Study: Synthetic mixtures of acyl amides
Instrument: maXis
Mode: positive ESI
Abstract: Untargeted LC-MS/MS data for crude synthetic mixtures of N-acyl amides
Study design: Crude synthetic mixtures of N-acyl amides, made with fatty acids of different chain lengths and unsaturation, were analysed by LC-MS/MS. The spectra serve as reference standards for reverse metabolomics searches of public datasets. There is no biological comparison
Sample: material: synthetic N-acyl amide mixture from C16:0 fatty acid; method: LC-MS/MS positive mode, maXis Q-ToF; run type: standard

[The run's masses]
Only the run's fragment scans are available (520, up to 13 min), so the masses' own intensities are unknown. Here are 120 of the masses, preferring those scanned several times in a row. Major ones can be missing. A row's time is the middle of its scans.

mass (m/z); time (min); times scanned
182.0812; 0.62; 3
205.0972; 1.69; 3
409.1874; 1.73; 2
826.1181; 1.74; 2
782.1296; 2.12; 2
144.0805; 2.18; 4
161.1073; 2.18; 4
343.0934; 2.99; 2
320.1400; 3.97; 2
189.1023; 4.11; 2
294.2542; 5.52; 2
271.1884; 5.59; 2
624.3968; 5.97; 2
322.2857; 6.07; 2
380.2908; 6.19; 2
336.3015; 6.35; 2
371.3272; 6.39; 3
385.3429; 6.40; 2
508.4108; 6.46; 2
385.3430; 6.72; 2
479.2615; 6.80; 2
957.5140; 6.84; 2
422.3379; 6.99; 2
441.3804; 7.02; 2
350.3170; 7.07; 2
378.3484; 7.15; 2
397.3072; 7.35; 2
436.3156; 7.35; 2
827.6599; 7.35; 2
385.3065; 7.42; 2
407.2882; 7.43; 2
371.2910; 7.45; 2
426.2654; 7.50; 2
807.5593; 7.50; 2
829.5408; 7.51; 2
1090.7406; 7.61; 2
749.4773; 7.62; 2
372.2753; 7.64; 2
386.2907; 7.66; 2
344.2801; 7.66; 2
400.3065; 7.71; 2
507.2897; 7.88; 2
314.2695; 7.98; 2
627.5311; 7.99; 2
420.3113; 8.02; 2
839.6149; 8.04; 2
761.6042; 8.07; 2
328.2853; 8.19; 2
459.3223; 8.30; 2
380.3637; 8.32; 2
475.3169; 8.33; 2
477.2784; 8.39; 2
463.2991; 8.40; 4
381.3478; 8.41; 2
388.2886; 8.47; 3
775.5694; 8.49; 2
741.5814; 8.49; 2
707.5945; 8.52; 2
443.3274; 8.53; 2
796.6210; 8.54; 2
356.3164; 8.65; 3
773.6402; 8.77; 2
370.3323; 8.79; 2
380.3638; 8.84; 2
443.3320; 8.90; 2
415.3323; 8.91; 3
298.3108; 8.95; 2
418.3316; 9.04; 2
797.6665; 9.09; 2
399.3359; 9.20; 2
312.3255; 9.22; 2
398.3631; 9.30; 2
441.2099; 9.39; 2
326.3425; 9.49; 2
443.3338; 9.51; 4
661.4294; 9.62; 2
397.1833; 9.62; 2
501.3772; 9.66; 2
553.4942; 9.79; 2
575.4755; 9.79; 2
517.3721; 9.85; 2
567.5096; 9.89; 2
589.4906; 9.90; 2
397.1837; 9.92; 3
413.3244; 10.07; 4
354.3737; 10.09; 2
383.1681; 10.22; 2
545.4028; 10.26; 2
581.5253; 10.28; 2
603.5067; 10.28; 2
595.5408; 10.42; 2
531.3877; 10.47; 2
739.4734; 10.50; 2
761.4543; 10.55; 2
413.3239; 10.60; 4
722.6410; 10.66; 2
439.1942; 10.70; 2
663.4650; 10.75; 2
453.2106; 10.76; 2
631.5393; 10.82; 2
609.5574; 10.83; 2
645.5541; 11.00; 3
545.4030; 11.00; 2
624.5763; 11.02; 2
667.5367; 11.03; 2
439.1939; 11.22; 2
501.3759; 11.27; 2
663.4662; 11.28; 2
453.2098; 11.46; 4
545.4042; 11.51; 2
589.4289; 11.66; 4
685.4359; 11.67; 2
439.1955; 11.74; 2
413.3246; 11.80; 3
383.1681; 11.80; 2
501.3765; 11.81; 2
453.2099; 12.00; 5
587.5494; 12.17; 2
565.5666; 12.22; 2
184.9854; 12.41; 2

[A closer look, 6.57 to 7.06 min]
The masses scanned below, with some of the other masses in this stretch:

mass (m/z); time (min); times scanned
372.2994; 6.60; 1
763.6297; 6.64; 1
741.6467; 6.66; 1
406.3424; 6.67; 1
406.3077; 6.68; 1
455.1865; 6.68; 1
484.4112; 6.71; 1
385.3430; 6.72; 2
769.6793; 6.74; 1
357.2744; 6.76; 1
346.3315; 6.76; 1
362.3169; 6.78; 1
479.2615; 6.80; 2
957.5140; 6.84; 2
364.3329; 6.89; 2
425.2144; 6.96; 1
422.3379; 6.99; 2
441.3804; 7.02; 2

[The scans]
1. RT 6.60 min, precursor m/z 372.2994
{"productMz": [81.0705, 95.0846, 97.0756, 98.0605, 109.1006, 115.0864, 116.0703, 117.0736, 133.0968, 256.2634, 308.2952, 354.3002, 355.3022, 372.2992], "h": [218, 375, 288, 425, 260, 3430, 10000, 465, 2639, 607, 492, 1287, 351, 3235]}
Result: Ion formula C21H39N3NaO+; adduct and structure open. This ion alone may not settle the call. Some main peaks are unassigned, so the spectrum may be mixed.

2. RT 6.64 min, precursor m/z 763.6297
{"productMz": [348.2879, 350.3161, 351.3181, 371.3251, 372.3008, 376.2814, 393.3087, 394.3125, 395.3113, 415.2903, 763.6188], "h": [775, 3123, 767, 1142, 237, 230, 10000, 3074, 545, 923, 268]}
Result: Ion C42H84N4NaO6+, likely [2M+Na]+ of C21H42N2O3; structure open. This ion alone may not settle the call.

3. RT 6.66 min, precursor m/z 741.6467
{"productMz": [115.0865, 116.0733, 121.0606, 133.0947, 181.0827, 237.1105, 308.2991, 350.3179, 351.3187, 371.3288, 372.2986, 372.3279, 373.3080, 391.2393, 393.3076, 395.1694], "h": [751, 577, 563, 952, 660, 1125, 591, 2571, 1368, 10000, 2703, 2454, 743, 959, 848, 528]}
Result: Appears at about the same time as scan 2, and together they fit one molecule, C21H42N2O3, as [2M+Na]+ there and [2M+H]+ here. The ion is then C42H85N4O6+.

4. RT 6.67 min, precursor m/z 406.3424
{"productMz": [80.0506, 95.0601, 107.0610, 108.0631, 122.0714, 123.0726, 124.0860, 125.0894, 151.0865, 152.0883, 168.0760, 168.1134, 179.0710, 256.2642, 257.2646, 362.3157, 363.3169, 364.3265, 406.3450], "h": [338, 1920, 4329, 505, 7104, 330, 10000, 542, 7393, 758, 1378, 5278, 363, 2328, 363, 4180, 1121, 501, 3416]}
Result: Tentative composition C24H44N3O2+. This ion alone may not settle the call.

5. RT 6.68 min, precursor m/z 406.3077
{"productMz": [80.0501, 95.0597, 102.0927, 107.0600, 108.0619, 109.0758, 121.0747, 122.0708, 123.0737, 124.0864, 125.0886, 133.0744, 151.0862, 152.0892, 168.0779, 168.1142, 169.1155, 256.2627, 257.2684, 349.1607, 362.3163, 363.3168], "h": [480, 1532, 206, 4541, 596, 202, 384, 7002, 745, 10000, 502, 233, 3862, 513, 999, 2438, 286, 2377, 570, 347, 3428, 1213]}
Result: Precursor loses CO2 to 362.3163. Tentative composition C23H40N3O3+. A better scan would help confirm this.

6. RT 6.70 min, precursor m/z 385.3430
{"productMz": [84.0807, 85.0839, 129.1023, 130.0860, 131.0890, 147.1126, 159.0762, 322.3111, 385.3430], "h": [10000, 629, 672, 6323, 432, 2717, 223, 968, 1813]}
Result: Ion formula C22H45N2O3+; adduct and structure open. Possibly formed in the source.

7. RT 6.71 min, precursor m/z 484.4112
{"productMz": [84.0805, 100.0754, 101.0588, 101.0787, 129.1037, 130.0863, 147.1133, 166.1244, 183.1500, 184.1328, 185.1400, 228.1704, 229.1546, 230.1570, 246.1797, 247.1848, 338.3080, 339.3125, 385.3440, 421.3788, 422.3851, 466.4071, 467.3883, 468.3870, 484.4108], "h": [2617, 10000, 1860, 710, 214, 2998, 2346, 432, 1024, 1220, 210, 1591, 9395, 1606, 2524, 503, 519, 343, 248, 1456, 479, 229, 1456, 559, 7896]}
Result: Ion C27H54N3O4+, likely [M+H]+ of C27H53N3O4; structure open. Likely class: Carboxylic acids and derivatives.
Possible structures for C27H53N3O4 [M+H]+ (probability): CCCCCCCCCCCCCCCC(=O)NC(C(=O)NC(CCCCN)C(=O)O)C(C)C (in silico) 0.12; other 0.88

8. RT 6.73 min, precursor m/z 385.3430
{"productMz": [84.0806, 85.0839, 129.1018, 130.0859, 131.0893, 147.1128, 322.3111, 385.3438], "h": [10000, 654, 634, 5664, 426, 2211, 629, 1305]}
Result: Ion formula C22H45N2O3+; adduct and structure open. Possibly formed in the source.

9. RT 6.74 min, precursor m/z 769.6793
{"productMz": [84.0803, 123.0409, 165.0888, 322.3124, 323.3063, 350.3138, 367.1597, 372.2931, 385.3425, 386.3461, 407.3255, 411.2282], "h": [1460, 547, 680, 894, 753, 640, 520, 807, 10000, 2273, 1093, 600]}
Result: Tentatively Ornithine-C17:0, CCCCCCCCCCCCCCCCC(=O)NC(CCCN)C(=O)O or a related isomer (C22H44N2O3, [2M+H]+). This ion alone may not settle the call.

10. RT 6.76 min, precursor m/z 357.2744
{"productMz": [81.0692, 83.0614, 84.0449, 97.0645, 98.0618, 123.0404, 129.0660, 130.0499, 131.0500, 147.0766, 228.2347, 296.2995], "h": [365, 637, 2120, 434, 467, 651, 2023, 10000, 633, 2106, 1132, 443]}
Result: Neutral formula C19H36N2O4 ([M+H]+); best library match Gln-C14:0, SMILES O=C(N)CCC(NC(=O)CCCCCCCCCCCCC)C(=O)O. Chain, branch and double-bond positions are not determined.

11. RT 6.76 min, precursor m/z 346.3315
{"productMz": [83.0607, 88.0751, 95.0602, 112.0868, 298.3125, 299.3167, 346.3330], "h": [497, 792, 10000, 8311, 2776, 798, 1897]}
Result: Ion formula C20H44NO3+; adduct and structure open. A better scan would help confirm this.

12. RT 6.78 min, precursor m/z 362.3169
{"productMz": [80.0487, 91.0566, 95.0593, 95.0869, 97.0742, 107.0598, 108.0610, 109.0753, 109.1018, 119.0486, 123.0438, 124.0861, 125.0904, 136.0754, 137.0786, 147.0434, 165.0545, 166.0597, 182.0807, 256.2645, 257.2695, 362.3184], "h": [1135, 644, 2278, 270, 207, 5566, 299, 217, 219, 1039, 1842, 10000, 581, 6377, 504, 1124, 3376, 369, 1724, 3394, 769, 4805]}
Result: Tentative composition C22H40N3O+.

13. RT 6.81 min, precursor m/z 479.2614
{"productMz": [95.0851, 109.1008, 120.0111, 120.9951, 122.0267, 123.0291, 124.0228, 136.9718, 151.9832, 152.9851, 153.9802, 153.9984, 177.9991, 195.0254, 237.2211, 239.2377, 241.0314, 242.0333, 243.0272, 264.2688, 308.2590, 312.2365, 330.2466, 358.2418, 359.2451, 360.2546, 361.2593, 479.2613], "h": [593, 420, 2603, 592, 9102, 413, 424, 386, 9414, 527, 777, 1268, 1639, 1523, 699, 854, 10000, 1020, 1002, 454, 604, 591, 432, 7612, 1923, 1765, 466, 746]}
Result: Ion formula C22H43N2O5S2+; adduct and structure open. Likely class: Carboxylic acids and derivatives.

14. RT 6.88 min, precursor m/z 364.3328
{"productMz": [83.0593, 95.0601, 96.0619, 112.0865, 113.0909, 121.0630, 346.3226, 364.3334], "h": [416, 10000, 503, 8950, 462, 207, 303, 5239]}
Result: Ion C22H42N3O+, likely [M+H]+ of C22H41N3O; structure open. Likely class: Fatty Acyls.

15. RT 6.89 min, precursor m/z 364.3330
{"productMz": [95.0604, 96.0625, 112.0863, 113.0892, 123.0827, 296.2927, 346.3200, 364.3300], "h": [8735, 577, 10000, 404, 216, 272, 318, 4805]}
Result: Ion C22H42N3O+, likely [M+H]+ of C22H41N3O; structure open. Likely class: Fatty Acyls.

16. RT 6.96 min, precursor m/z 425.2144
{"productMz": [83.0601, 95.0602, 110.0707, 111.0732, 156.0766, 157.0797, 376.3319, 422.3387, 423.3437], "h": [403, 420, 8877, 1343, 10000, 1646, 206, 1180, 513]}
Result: Tentative composition C18H29N6O6+.

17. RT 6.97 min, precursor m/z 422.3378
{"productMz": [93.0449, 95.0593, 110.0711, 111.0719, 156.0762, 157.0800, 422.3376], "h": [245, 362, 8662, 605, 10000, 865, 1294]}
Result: Ion C24H44N3O3+, likely [M+H]+ of C24H43N3O3; structure open. Likely class: Carboxylic acids and derivatives.
Possible structures for C24H43N3O3 [M+H]+ (probability): His-C18:0, CCCCCCCCCCCCCCCCCC(=O)NC(Cc1ncc[nH]1)C(=O)O 0.21; 3-(1H-imidazol-5-yl)-2-(octadecanoylamino)propanoic acid, CCCCCCCCCCCCCCCCCC(=O)NC(Cc1cnc[nH]1)C(=O)O 0.12; other 0.67

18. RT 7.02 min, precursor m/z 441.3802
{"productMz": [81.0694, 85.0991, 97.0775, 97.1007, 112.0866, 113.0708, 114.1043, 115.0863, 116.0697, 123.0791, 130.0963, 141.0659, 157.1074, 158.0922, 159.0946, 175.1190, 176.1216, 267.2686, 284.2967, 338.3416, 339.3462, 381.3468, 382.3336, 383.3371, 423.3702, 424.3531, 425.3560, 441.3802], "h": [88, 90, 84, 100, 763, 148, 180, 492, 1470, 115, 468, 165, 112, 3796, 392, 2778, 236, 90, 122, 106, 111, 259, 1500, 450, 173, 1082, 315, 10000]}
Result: Level 2: C24H48N4O3 | [M+H]+ | N(CCCC(NC(=O)CCCCCCCCCCCCCCCCC)C(=O)O)=C(N)N The spectrum does not place double bonds or branches.

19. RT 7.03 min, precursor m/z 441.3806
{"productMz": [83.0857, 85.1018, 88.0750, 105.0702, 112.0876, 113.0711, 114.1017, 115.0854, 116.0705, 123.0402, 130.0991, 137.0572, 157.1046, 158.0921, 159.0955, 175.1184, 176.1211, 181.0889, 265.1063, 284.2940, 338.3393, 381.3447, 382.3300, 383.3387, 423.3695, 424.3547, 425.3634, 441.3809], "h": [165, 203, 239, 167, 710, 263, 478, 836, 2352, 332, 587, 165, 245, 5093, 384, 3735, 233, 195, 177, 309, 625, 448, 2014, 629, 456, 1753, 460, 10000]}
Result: C24H48N4O3, [M+H]+, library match (level 2). SMILES CCCCCCCCCCCCCCCCCC(=O)NC(CCCN=C(N)N)C(=O)O Chain, branch and double-bond positions are not determined.

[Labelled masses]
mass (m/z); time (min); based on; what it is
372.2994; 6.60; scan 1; probably C21H39N3NaO+ (the spectrum may be mixed)
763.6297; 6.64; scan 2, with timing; probably [2M+Na]+ of the molecule that gives 741.6467 (C21H42N2O3)
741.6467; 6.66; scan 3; probably C21H42N2O3 [2M+H]+
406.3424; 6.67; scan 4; tentatively C24H44N3O2+
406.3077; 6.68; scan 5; tentatively C23H40N3O3+
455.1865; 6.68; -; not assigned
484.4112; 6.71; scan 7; probably C27H53N3O4 [M+H]+
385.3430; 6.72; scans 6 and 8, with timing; probably [M+H]+ of the molecule that gives 769.6793 (tentatively Ornithine-C17:0 or an isomer)
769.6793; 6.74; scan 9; tentatively Ornithine-C17:0 or an isomer, C22H44N2O3 [2M+H]+
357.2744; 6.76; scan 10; putatively Gln-C14:0 or an isomer, C19H36N2O4 [M+H]+
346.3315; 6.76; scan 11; probably C20H44NO3+
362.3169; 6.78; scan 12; tentatively C22H40N3O+
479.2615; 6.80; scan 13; C22H43N2O5S2+
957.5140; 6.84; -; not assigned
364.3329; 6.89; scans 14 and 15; probably C22H41N3O [M+H]+
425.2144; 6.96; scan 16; tentatively C18H29N6O6+
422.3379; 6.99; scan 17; probably C24H43N3O3 [M+H]+
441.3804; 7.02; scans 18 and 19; putatively CCCCCCCCCCCCCCCCCC(=O)NC(CCCN=C(N)N)C(=O)O or an isomer, C24H48N4O3 [M+H]+

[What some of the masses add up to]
- At 6.66 min, 2 masses probably come from one molecule, C21H42N2O3: 741.6467 [2M+H]+ and 763.6297 [2M+Na]+.
- At 6.74 min, 2 masses probably come from one molecule, tentatively Ornithine-C17:0 or an isomer (C22H44N2O3): 769.6793 [2M+H]+ and 385.3430 [M+H]+.